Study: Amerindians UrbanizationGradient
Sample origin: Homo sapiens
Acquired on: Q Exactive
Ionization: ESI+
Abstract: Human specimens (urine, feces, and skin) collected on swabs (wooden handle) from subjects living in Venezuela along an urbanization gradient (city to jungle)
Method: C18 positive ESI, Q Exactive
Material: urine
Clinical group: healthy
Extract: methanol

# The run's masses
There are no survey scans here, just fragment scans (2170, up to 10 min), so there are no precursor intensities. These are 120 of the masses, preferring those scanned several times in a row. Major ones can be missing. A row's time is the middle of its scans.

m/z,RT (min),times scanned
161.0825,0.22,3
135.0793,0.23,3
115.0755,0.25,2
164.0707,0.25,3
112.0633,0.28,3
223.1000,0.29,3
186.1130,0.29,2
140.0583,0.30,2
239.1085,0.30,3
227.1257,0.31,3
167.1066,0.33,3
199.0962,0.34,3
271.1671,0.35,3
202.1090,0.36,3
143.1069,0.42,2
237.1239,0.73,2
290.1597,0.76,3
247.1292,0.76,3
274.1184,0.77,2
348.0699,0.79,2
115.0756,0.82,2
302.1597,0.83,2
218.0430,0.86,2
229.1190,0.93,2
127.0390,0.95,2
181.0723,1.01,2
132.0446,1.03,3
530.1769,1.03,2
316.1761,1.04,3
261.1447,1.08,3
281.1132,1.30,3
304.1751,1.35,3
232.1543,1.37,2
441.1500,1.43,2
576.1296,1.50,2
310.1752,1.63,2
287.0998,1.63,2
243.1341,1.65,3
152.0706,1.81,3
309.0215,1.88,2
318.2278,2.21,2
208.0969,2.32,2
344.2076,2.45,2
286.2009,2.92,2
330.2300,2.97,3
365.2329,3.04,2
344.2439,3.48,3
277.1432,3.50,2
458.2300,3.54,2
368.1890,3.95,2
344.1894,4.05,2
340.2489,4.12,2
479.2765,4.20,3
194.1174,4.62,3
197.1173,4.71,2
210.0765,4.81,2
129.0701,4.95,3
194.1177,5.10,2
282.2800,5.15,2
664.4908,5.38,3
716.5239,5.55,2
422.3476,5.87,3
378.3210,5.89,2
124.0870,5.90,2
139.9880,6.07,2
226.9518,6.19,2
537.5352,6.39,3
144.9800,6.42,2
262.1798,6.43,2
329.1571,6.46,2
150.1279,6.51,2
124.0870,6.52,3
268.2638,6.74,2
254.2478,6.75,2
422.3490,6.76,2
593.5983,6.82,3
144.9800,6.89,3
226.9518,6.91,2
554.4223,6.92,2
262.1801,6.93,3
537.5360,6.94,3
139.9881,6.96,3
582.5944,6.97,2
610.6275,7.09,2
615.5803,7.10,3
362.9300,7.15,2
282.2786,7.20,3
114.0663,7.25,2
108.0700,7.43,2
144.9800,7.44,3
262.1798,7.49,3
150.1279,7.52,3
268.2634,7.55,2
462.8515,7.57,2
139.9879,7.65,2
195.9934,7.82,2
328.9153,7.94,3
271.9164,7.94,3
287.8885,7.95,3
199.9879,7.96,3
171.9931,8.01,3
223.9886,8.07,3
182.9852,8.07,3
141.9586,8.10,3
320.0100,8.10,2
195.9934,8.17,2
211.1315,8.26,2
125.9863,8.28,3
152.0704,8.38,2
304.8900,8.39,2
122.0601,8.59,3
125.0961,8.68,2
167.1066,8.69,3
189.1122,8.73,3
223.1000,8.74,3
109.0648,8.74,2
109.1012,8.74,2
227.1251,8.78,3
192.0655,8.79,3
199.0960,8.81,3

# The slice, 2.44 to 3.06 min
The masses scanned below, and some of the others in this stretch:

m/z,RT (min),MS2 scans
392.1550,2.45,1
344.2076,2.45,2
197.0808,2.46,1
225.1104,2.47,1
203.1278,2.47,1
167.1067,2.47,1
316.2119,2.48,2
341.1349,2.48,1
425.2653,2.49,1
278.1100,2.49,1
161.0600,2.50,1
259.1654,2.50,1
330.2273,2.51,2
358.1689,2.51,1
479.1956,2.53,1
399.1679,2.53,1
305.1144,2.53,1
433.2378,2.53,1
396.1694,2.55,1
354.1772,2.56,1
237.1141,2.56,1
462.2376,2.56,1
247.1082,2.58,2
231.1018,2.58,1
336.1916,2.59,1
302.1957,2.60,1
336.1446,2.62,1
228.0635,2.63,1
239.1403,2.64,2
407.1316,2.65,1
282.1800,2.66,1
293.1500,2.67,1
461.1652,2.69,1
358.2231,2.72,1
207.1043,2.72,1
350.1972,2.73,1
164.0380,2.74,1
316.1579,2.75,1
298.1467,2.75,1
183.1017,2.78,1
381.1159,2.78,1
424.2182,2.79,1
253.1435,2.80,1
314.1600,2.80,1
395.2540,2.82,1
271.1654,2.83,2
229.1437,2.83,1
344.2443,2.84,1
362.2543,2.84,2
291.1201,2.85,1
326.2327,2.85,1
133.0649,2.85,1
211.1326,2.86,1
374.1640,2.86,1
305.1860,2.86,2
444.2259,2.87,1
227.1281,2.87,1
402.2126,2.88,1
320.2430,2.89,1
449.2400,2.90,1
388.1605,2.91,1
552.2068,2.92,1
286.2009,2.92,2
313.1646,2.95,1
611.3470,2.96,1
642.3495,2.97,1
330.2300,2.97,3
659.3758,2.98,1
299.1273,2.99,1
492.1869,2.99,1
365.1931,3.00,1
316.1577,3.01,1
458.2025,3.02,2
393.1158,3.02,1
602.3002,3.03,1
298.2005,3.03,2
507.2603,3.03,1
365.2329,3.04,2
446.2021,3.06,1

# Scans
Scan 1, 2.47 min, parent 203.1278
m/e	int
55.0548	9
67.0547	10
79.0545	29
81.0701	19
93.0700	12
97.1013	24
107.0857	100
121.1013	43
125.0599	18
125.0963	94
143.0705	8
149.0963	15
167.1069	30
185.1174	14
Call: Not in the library, but it fragments like 2-[(2R,5S)-5-[(2S)-2-hydroxybutyl]oxolan-2-yl]propanoic acid (CCC(O)CC1CCC(C(C)C(=O)O)O1) offset by -14.0157 = -CH2. (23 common, 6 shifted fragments) Ion C10H19O4+, neutral C10H18O4. Reads as one CH2 fewer (demethylated form or lower homolog). Treat the relationship as a lead only.
Fragment ions: 167.1069 C10H15O2+ | 149.0963 C10H13O+ | 143.0705 C7H11O3+ | 125.0963 C8H13O+ | 125.0599 C7H9O2+ | 121.1013 C9H13+ | 107.0857 C8H11+ | 97.1013 C7H13+ | 93.0700 C7H9+ | 81.0701 C6H9+ | 79.0545 C6H7+ | 67.0547 C5H7+ | 55.0548 C4H7+

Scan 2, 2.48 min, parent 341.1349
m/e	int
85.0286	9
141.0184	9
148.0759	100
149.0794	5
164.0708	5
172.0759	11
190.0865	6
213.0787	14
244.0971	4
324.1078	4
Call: C15H21N2O7+; most likely C15H17NO7 as [M+NH4]+. No structure assigned. (p = 1.00).
Fragment ions: 324.1078 C15H18NO7+ | 244.0971 C14H14NO3+ | 213.0787 C13H11NO2+• | 190.0865 C11H12NO2+ | 172.0759 C11H10NO+ | 164.0708 C9H10NO2+ | 148.0759 C9H10NO+ | 141.0184 C6H5O4+ | 85.0286 C4H5O2+

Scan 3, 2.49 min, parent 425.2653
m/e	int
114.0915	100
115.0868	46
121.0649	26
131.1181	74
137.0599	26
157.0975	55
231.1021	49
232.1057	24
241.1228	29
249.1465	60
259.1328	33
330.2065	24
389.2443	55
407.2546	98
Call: C22H37N2O6+; most likely C22H36N2O6 as [M+H]+. No structure assigned. (p = 0.83).
Fragment ions: 407.2546 C22H35N2O5+ | 389.2443 C22H33N2O4+ | 330.2065 C20H28NO3+ | 231.1021 C14H15O3+ | 157.0975 C7H13N2O2+ | 137.0599 C8H9O2+ | 131.1181 C6H15N2O+ | 121.0649 C8H9O+ | 115.0868 C5H11N2O+ | 114.0915 C6H12NO+

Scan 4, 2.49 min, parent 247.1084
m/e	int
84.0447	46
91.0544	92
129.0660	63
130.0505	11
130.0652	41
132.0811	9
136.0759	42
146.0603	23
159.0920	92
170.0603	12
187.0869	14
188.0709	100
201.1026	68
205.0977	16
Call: Formula C13H14N2O3, ion [M+H]+. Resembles N-Acetyltryptophan (CC(=O)NC(Cc1c[nH]c2ccccc12)C(=O)O) but not peak for peak; possibly an isomer.
Fragment ions: 205.0977 C11H13N2O2+ | 201.1026 C12H13N2O+ | 188.0709 C11H10NO2+ | 187.0869 C11H11N2O+ | 170.0603 C11H8NO+ | 159.0920 C10H11N2+ | 146.0603 C9H8NO+ | 132.0811 C9H10N+ | 130.0652 C9H8N+

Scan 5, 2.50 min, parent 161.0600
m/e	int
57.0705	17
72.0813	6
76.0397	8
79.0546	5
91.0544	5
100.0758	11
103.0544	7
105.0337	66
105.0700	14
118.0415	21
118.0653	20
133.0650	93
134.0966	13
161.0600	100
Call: Composition C10H9O2+; not identified further. (p = 1.00).
Fragment ions: 161.0600 C10H9O2+ precursor | 133.0650 C9H9O+ | 118.0415 C8H6O+• | 105.0700 C8H9+ | 105.0337 C7H5O+ | 103.0544 C8H7+ | 91.0544 C7H7+ | 79.0546 C6H7+

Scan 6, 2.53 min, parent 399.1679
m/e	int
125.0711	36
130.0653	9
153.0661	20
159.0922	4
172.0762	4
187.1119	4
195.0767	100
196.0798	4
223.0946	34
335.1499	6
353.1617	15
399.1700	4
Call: C20H23N4O5+; most likely C20H22N4O5 as [M+H]+. No structure assigned. (p = 0.99). Likely class: Carboxylic acids and derivatives.
Candidates for C20H22N4O5 [M+H]+, with the chance of each: O=C(CC1NC(=O)C2CCCN2C1=O)NC(Cc1c[nH]c2ccccc12)C(=O)O (in silico): 0.21 | not listed: 0.79
Fragment ions: 399.1700 C20H23N4O5+ precursor | 353.1617 C19H21N4O3+ | 335.1499 C19H19N4O2+ | 223.0946 C10H13N3O3+• | 195.0767 C9H11N2O3+ | 187.1119 C13H15O+ | 172.0762 C11H10NO+ | 159.0922 C10H11N2+ | 153.0661 C7H9N2O2+ | 130.0653 C9H8N+ | 125.0711 C6H9N2O+

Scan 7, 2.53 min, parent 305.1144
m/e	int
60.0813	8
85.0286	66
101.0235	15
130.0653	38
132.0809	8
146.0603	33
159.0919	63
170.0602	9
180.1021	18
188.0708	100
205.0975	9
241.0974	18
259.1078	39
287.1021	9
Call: Tentative: 2-(3-carboxypropanoylamino)-3-indol-3-ylpropanoic acid (C15H16N2O5, [M+H]+), O=C(O)CCC(O)=NC(Cc1c[nH]c2ccccc12)C(=O)O, or a close isomer.
Fragment ions: 287.1021 C15H15N2O4+ | 259.1078 C14H15N2O3+ | 241.0974 C14H13N2O2+ | 205.0975 C11H13N2O2+ | 188.0708 C11H10NO2+ | 170.0602 C11H8NO+ | 159.0919 C10H11N2+ | 146.0603 C9H8NO+ | 132.0809 C9H10N+ | 130.0653 C9H8N+ | 101.0235 C4H5O3+

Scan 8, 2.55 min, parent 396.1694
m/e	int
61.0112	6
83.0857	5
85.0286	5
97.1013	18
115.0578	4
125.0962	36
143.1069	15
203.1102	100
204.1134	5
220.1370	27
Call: Tentative composition C16H30NO8S+. (p = 0.78).
Fragment ions: 220.1370 C10H22NO2S+ | 203.1102 C10H19O2S+ | 143.1069 C8H15O2+ | 125.0962 C8H13O+ | 115.0578 C6H11S+ | 97.1013 C7H13+ | 85.0286 C4H5O2+ | 83.0857 C6H11+ | 61.0112 C2H5S+

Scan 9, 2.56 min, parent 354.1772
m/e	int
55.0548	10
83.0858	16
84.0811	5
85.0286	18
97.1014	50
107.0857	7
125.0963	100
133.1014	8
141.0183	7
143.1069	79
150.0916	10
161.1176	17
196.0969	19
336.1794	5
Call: C14H28NO9+; most likely C14H24O9 as [M+NH4]+. No structure assigned. (p = 0.98).
Fragment ions: 161.1176 C8H17O3+ | 150.0916 C9H12NO+ | 143.1069 C8H15O2+ | 141.0183 C6H5O4+ | 133.1014 C10H13+ | 125.0963 C8H13O+ | 107.0857 C8H11+ | 97.1014 C7H13+ | 85.0286 C4H5O2+ | 83.0858 C6H11+ | 55.0548 C4H7+

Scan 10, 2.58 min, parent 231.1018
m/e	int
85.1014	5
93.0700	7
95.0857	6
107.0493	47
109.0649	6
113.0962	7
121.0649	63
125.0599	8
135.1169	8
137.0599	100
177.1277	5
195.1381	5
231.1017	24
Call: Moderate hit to Dihydroresveratrol, Oc1ccc(CCc2cc(O)cc(O)c2)cc1; C14H14O3 as [M+H]+. The formula is firmer than the structure. Compound class: Stilbenes.
Fragment ions: 231.1017 C14H15O3+ precursor | 137.0599 C8H9O2+ | 125.0599 C7H9O2+ | 121.0649 C8H9O+ | 109.0649 C7H9O+ | 107.0493 C7H7O+ | 93.0700 C7H9+

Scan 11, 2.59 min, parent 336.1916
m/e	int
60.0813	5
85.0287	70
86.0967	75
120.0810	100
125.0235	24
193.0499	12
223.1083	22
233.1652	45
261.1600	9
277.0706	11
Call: C17H26N3O4+; most likely C17H25N3O4 as [M+H]+. No structure assigned. (p = 0.97). Likely class: Polypeptides.
Candidates for C17H25N3O4 [M+H]+, with the chance of each: Ile-Phe-Gly, CCC(C)C(N)C(=O)NC(Cc1ccccc1)C(=O)NCC(=O)O: 0.48 | not listed: 0.52
Fragment ions: 261.1600 C15H21N2O2+ | 233.1652 C14H21N2O+ | 223.1083 C11H15N2O3+ | 193.0499 C10H9O4+ | 125.0235 C6H5O3+ | 120.0810 C8H10N+ | 86.0967 C5H12N+ | 85.0287 C4H5O2+ | 60.0813 C3H10N+

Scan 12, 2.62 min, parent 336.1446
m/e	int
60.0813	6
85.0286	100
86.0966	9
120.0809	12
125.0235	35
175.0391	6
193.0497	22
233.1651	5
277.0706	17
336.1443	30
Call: C17H22NO6+; most likely C17H21NO6 as [M+H]+. No structure assigned. (p = 0.79).
Candidates for C17H21NO6 [M+H]+, with the chance of each: C[N+](C)(C)CC(CC(=O)[O-])OC(=O)c1ccc(Cc2ccco2)o1 (in silico): 0.17 | C[N+](C)(C)CC(CC(=O)[O-])OC(=O)C=CC=CC(=O)c1ccco1 (in silico): 0.03 | not listed: 0.80
Fragment ions: 336.1443 C17H22NO6+ precursor | 277.0706 C14H13O6+ | 193.0497 C10H9O4+ | 175.0391 C10H7O3+ | 125.0235 C6H5O3+ | 120.0809 C8H10N+ | 86.0966 C5H12N+ | 85.0286 C4H5O2+ | 60.0813 C3H10N+

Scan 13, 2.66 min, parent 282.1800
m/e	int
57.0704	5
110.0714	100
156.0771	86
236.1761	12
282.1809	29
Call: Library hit: CCCCCCCC(=O)NC(Cc1c[nH]cn1)C(=O)O; C14H23N3O3; [M+H]+. The spectrum does not separate it from His-C8:0 (CCCCCCCC(=O)NC(Cc1ncc[nH]1)C(=O)O).
Fragment ions: 282.1809 C14H24N3O3+ precursor | 236.1761 C13H22N3O+ | 156.0771 C6H10N3O2+ | 110.0714 C5H8N3+

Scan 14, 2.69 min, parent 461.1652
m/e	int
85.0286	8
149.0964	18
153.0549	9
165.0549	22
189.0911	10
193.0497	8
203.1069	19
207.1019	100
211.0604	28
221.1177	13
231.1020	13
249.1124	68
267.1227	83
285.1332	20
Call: C20H29O12+; most likely C20H28O12 as [M+H]+. No structure assigned. (p = 0.95).
Fragment ions: 285.1332 C14H21O6+ | 267.1227 C14H19O5+ | 249.1124 C14H17O4+ | 231.1020 C14H15O3+ | 221.1177 C13H17O3+ | 211.0604 C10H11O5+ | 207.1019 C12H15O3+ | 203.1069 C13H15O2+ | 193.0497 C10H9O4+ | 189.0911 C12H13O2+ | 165.0549 C9H9O3+ | 153.0549 C8H9O3+ | 149.0964 C10H13O+ | 85.0286 C4H5O2+

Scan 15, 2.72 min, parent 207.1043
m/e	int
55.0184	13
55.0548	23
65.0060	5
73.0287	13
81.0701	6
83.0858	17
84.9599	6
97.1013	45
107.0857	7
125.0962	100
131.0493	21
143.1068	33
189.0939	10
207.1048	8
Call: C9H19O3S+; most likely C9H18O3S as [M+H]+. No structure assigned. (p = 0.97).
Candidates for C9H18O3S [M+H]+, with the chance of each: C[S+]([O-])CCCCCCCC(=O)O (in silico): 0.12 | not listed: 0.88
Fragment ions: 207.1048 C9H19O3S+ precursor | 189.0939 C9H17O2S+ | 143.1068 C8H15O2+ | 125.0962 C8H13O+ | 107.0857 C8H11+ | 97.1013 C7H13+ | 83.0858 C6H11+ | 81.0701 C6H9+ | 73.0287 C3H5O2+ | 65.0060 CH5OS+ | 55.0548 C4H7+ | 55.0184 C3H3O+

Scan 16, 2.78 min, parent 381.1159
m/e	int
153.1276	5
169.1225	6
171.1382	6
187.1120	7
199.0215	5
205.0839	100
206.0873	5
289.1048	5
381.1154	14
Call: C16H22NaO9+; most likely C16H22O9 as [M+Na]+. No structure assigned. (p = 0.99).
Fragment ions: 381.1154 C16H22NaO9+ precursor | 289.1048 C14H18NaO5+ | 205.0839 C10H14NaO3+ | 199.0215 C6H8NaO6+ | 187.1120 C13H15O+ | 171.1382 C10H19O2+ | 169.1225 C10H17O2+ | 153.1276 C10H17O+

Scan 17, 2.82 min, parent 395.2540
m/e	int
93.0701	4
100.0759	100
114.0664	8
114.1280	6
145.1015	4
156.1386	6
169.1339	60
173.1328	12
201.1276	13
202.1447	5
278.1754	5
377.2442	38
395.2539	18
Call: Tentative composition C21H35N2O5+. (p = 0.73).
Fragment ions: 395.2539 C21H35N2O5+ precursor | 377.2442 C21H33N2O4+ | 278.1754 C16H24NO3+ | 202.1447 C10H20NO3+ | 201.1276 C14H17O+ | 173.1328 C13H17+ | 169.1339 C9H17N2O+ | 156.1386 C9H18NO+ | 145.1015 C11H13+ | 114.1280 C7H16N+ | 100.0759 C5H10NO+ | 93.0701 C7H9+

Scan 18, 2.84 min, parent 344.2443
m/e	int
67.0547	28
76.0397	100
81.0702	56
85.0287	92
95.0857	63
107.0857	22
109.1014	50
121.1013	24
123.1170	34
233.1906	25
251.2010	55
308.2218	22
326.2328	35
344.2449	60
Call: [M+H]+ of CAR 11:1;O, C18H33NO5 (rule-based lipid annotation).
Fragment ions: 344.2449 C18H34NO5+ precursor | 326.2328 C18H32NO4+ | 308.2218 C18H30NO3+ | 251.2010 C16H27O2+ | 233.1906 C16H25O+ | 123.1170 C9H15+ | 121.1013 C9H13+ | 109.1014 C8H13+ | 107.0857 C8H11+ | 95.0857 C7H11+ | 85.0287 C4H5O2+ | 81.0702 C6H9+ | 76.0397 C2H6NO2+ | 67.0547 C5H7+

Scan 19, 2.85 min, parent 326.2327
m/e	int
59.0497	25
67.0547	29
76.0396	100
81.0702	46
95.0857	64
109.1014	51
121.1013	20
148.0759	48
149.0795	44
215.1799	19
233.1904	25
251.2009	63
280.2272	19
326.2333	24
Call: Appears at about the same time as scan 18, and the two masses fit one molecule, C18H33NO5, as [M+H]+ there and [M+H-H2O]+ here. That would make the ion C18H32NO4+.
Fragment ions: 326.2333 C18H32NO4+ precursor | 280.2272 C17H30NO2+ | 251.2009 C16H27O2+ | 233.1904 C16H25O+ | 215.1799 C16H23+ | 148.0759 C9H10NO+ | 121.1013 C9H13+ | 109.1014 C8H13+ | 95.0857 C7H11+ | 81.0702 C6H9+ | 76.0396 C2H6NO2+ | 67.0547 C5H7+ | 59.0497 C3H7O+

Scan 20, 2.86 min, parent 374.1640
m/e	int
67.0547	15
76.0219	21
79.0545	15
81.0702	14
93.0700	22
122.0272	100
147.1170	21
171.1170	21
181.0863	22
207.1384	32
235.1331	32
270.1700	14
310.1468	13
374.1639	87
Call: Composition C17H28NO6S+; not identified further. (p = 0.99). Likely class: Carboxylic acids and derivatives.
Fragment ions: 374.1639 C17H28NO6S+ precursor | 310.1468 C16H24NO3S+ | 270.1700 C14H24NO4+ | 235.1331 C14H19O3+ | 207.1384 C13H19O2+ | 181.0863 C10H13O3+ | 171.1170 C13H15+ | 147.1170 C11H15+ | 122.0272 C3H8NO2S+ | 93.0700 C7H9+ | 81.0702 C6H9+ | 79.0545 C6H7+ | 76.0219 C2H6NS+ | 67.0547 C5H7+

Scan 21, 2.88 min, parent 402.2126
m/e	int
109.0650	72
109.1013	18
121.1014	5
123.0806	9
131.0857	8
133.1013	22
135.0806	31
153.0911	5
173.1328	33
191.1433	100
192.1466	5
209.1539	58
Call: C19H32NO8+; most likely C19H28O8 as [M+NH4]+. No structure assigned. (p = 0.91).
Fragment ions: 209.1539 C13H21O2+ | 191.1433 C13H19O+ | 173.1328 C13H17+ | 153.0911 C9H13O2+ | 135.0806 C9H11O+ | 133.1013 C10H13+ | 131.0857 C10H11+ | 123.0806 C8H11O+ | 121.1014 C9H13+ | 109.1013 C8H13+ | 109.0650 C7H9O+

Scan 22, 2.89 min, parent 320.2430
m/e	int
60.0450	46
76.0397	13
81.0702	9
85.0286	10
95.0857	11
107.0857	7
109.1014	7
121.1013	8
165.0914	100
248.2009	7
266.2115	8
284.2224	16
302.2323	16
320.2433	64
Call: C16H34NO5+; most likely C16H33NO5 as [M+H]+. No structure assigned. (p = 0.94).
Candidates for C16H33NO5 [M+H]+, with the chance of each: OCCCCC(O)CCCCCCC1NC(CO)C(O)C1O (in silico): 0.05 | OCCCC(O)CCCCCCCC1NC(CO)C(O)C1O (in silico): 0.05 | not listed: 0.90
Fragment ions: 320.2433 C16H34NO5+ precursor | 302.2323 C16H32NO4+ | 284.2224 C16H30NO3+ | 266.2115 C16H28NO2+ | 248.2009 C16H26NO+ | 165.0914 C10H13O2+ | 121.1013 C9H13+ | 109.1014 C8H13+ | 107.0857 C8H11+ | 95.0857 C7H11+ | 85.0286 C4H5O2+ | 81.0702 C6H9+ | 76.0397 C2H6NO2+ | 60.0450 C2H6NO+

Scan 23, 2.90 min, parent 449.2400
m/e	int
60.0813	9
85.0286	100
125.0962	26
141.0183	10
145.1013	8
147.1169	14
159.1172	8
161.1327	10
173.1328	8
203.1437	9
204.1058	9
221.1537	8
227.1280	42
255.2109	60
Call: Ranked ion formulas (unconfirmed): C22H33N4O6+ 0.23. Low-mass fragments fit 173.1328 C13H17+, 161.1327 C12H17+, 159.1172 C12H15+, 147.1169 C11H15+, 145.1013 C11H13+, 85.0286 C4H5O2+, 60.0813 C3H10N+.

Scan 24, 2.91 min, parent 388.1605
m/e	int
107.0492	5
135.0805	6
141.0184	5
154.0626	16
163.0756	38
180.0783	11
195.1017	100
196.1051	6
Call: C17H26NO9+; most likely C17H22O9 as [M+NH4]+. No structure assigned. (p = 1.00). Likely class: Organooxygen compounds.
Candidates for C17H22O9 [M+NH4]+, with the chance of each: C=CCc1cc(OC)c(OC2OC(C(=O)O)C(O)C(O)C2O)c(OC)c1 (in silico): 0.16 | C=CCc1cc(OC)c(OC)c(OC2OC(C(=O)O)C(O)C(O)C2O)c1 (in silico): 0.04 | not listed: 0.80
Fragment ions: 195.1017 C11H15O3+ | 180.0783 C10H12O3+• | 163.0756 C10H11O2+ | 154.0626 C8H10O3+• | 141.0184 C6H5O4+ | 135.0805 C9H11O+ | 107.0492 C7H7O+

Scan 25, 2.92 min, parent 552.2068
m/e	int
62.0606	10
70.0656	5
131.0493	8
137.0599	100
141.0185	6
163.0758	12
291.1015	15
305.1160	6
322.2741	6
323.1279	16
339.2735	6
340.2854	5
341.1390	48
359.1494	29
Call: C26H34NO12+; most likely C26H30O12 as [M+NH4]+. No structure assigned. (p = 0.96).
Fragment ions: 359.1494 C20H23O6+ | 341.1390 C20H21O5+ | 323.1279 C20H19O4+ | 291.1015 C19H15O3+ | 163.0758 C10H11O2+ | 141.0185 C6H5O4+ | 137.0599 C8H9O2+ | 131.0493 C9H7O+

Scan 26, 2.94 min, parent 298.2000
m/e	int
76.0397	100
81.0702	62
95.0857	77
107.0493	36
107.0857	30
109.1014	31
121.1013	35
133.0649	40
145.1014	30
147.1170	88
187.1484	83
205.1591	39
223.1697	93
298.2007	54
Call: Tentatively the lipid FA 14:2;O amide of glycine (C16H27NO4, [M+H]+). (p = 0.53).
Fragment ions: 298.2007 C16H28NO4+ precursor | 223.1697 C14H23O2+ | 205.1591 C14H21O+ | 187.1484 C14H19+ | 147.1170 C11H15+ | 145.1014 C11H13+ | 133.0649 C9H9O+ | 121.1013 C9H13+ | 109.1014 C8H13+ | 107.0857 C8H11+ | 107.0493 C7H7O+ | 95.0857 C7H11+ | 81.0702 C6H9+ | 76.0397 C2H6NO2+

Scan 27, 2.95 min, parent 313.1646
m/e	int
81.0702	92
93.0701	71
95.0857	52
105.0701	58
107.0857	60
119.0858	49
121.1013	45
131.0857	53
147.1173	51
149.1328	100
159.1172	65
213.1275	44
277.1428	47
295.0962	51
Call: C16H25O6+; most likely C16H24O6 as [M+H]+. No structure assigned. (p = 0.74).
Fragment ions: 277.1428 C16H21O4+ | 213.1275 C15H17O+ | 159.1172 C12H15+ | 149.1328 C11H17+ | 147.1173 C11H15+ | 131.0857 C10H11+ | 121.1013 C9H13+ | 119.0858 C9H11+ | 107.0857 C8H11+ | 105.0701 C8H9+ | 95.0857 C7H11+ | 93.0701 C7H9+ | 81.0702 C6H9+

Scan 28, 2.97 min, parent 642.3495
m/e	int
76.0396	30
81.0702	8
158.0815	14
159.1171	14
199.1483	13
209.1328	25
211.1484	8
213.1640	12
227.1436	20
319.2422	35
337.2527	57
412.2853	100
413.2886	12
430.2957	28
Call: [M+H]+ of C32H51NO12; a weak lead is CC(CCC(=O)NCC(=O)O)C1CCC2C3C(O)CC4CC(OC5OC(C(=O)O)C(O)C(O)C5O)CCC4(C)C3CC(O)C12C or something close to it. (p = 0.52). Likely class: Steroids and steroid derivatives.
Candidates for C32H51NO12 [M+H]+, with the chance of each: CC(CCC(=O)NCC(=O)O)C1CCC2C3C(O)CC4CC(OC5OC(C(=O)O)C(O)C(O)C5O)CCC4(C)C3CC(O)C12C: 0.13 | CC(CCC(=O)NCC(=O)O)C1CCC2C3CCC4CC(OC5OC(C(=O)O)C(O)C(O)C5O)CC(O)C4(C)C3CC(O)C12C: 0.04 | CC(CCC(=O)NCC(=O)O)C1CCC2C3C(O)CC4CC(O)CCC4(C)C3CC(OC3OC(C(=O)O)C(O)C(O)C3O)C12C (in silico): 0.03 | not listed: 0.80
Fragment ions: 430.2957 C26H40NO4+ | 412.2853 C26H38NO3+ | 337.2527 C24H33O+ | 319.2422 C24H31+ | 227.1436 C16H19O+ | 213.1640 C16H21+ | 211.1484 C16H19+ | 209.1328 C16H17+ | 199.1483 C15H19+ | 159.1171 C12H15+ | 158.0815 C7H12NO3+ | 81.0702 C6H9+ | 76.0396 C2H6NO2+

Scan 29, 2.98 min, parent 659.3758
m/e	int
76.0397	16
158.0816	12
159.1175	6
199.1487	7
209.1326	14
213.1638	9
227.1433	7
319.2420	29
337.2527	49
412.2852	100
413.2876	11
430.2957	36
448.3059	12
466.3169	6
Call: Appears at about the same time as scan 28, and the two masses fit one molecule, C32H51NO12, as [M+H]+ there and [M+NH4]+ here. The ion is then C32H55N2O12+.
Fragment ions: 466.3169 C26H44NO6+ | 448.3059 C26H42NO5+ | 430.2957 C26H40NO4+ | 337.2527 C24H33O+ | 319.2420 C24H31+ | 227.1433 C16H19O+ | 213.1638 C16H21+ | 209.1326 C16H17+ | 199.1487 C15H19+ | 159.1175 C12H15+ | 158.0816 C7H12NO3+ | 76.0397 C2H6NO2+

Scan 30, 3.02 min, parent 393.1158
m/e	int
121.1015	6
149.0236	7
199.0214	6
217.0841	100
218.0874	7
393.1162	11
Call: C17H22NaO9+; most likely C17H22O9 as [M+Na]+. No structure assigned. (p = 0.95).
Fragment ions: 393.1162 C17H22NaO9+ precursor | 217.0841 C11H14NaO3+ | 199.0214 C6H8NaO6+ | 149.0236 C8H5O3+ | 121.1015 C9H13+

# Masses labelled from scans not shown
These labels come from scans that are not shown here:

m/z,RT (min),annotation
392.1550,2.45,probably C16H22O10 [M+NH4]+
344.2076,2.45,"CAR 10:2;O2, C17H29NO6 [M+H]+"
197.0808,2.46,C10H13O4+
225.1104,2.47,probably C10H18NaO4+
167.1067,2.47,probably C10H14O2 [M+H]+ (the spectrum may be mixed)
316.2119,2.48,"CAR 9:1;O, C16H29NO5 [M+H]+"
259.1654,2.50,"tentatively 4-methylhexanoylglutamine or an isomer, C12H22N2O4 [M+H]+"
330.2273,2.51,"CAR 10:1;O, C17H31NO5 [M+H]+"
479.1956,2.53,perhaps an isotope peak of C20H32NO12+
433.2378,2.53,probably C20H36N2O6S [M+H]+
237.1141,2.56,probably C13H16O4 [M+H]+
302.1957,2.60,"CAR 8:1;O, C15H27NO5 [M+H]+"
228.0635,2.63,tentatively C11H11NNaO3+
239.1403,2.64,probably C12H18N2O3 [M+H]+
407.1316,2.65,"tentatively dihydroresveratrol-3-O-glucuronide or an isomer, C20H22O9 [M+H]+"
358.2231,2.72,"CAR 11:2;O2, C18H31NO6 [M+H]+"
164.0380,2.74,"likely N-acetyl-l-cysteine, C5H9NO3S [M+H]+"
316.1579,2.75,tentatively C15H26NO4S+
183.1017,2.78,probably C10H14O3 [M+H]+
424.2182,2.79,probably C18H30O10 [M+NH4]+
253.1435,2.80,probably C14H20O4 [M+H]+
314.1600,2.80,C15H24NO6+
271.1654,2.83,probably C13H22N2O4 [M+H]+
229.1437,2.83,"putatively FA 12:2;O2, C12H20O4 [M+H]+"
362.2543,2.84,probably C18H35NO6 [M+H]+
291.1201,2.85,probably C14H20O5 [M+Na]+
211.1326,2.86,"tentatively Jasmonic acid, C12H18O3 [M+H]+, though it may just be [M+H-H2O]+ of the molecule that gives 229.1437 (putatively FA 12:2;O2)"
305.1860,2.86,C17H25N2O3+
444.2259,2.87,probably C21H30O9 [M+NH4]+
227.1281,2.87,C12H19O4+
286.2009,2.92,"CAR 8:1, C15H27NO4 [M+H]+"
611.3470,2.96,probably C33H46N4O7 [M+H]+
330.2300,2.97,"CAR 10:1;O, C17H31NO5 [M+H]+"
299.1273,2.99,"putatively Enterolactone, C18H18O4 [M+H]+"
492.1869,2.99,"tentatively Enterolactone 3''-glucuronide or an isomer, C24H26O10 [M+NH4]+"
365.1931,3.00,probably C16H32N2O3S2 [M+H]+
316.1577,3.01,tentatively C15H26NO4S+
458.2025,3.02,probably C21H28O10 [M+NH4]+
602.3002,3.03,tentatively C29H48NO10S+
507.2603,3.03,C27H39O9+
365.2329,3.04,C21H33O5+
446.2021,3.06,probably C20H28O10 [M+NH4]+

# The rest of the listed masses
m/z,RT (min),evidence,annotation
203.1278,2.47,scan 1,C10H19O4+
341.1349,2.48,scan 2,probably C15H17NO7 [M+NH4]+
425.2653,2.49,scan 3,probably C22H36N2O6 [M+H]+
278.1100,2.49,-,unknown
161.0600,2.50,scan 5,C10H9O2+
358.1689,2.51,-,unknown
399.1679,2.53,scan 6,probably C20H22N4O5 [M+H]+
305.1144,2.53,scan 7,"tentatively 2-(3-carboxypropanoylamino)-3-indol-3-ylpropanoic acid or an isomer, C15H16N2O5 [M+H]+"
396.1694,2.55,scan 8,tentatively C16H30NO8S+
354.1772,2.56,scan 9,probably C14H24O9 [M+NH4]+
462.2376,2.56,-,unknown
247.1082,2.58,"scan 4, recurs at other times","tentatively N-Acetyltryptophan or an isomer, C13H14N2O3 [M+H]+ (perhaps background, or a peak's tail)"
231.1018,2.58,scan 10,"tentatively Dihydroresveratrol or an isomer, C14H14O3 [M+H]+"
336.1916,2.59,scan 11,probably C17H25N3O4 [M+H]+
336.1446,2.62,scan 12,probably C17H21NO6 [M+H]+
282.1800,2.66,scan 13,"putatively CCCCCCCC(=O)NC(Cc1c[nH]cn1)C(=O)O or an isomer, C14H23N3O3 [M+H]+"
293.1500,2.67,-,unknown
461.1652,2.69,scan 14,probably C20H28O12 [M+H]+
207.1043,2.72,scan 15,probably C9H18O3S [M+H]+
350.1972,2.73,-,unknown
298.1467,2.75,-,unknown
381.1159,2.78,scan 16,probably C16H22O9 [M+Na]+
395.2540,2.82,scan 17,tentatively C21H35N2O5+
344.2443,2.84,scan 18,"CAR 11:1;O, C18H33NO5 [M+H]+"
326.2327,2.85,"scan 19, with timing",probably [M+H-H2O]+ of the molecule that gives 344.2443 (CAR 11:1;O)
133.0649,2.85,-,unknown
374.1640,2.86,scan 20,C17H28NO6S+
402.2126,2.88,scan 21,probably C19H28O8 [M+NH4]+
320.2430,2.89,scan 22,probably C16H33NO5 [M+H]+
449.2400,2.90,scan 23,unknown
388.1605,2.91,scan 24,probably C17H22O9 [M+NH4]+
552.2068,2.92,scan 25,probably C26H30O12 [M+NH4]+
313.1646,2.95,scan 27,probably C16H24O6 [M+H]+
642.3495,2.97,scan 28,"tentatively CC(CCC(=O)NCC(=O)O)C1CCC2C3C(O)CC4CC(OC5OC(C(=O)O)C(O)C(O)C5O)CCC4(C)C3CC(O)C12C or an isomer, C32H51NO12 [M+H]+"
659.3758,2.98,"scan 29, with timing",probably [M+NH4]+ of the molecule that gives 642.3495 (C32H51NO12)
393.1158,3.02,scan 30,probably C17H22O9 [M+Na]+
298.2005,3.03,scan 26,"tentatively FA 14:2;O amide of glycine, C16H27NO4 [M+H]+"

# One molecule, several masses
- At 2.84 min, 2 masses probably come from one molecule, CAR 11:1;O (C18H33NO5): 344.2443 [M+H]+ and 326.2327 [M+H-H2O]+.
- At 2.97 min, 2 masses probably come from one molecule, tentatively CC(CCC(=O)NCC(=O)O)C1CCC2C3C(O)CC4CC(OC5OC(C(=O)O)C(O)C(O)C5O)CCC4(C)C3CC(O)C12C or an isomer (C32H51NO12): 642.3495 [M+H]+ and 659.3758 [M+NH4]+.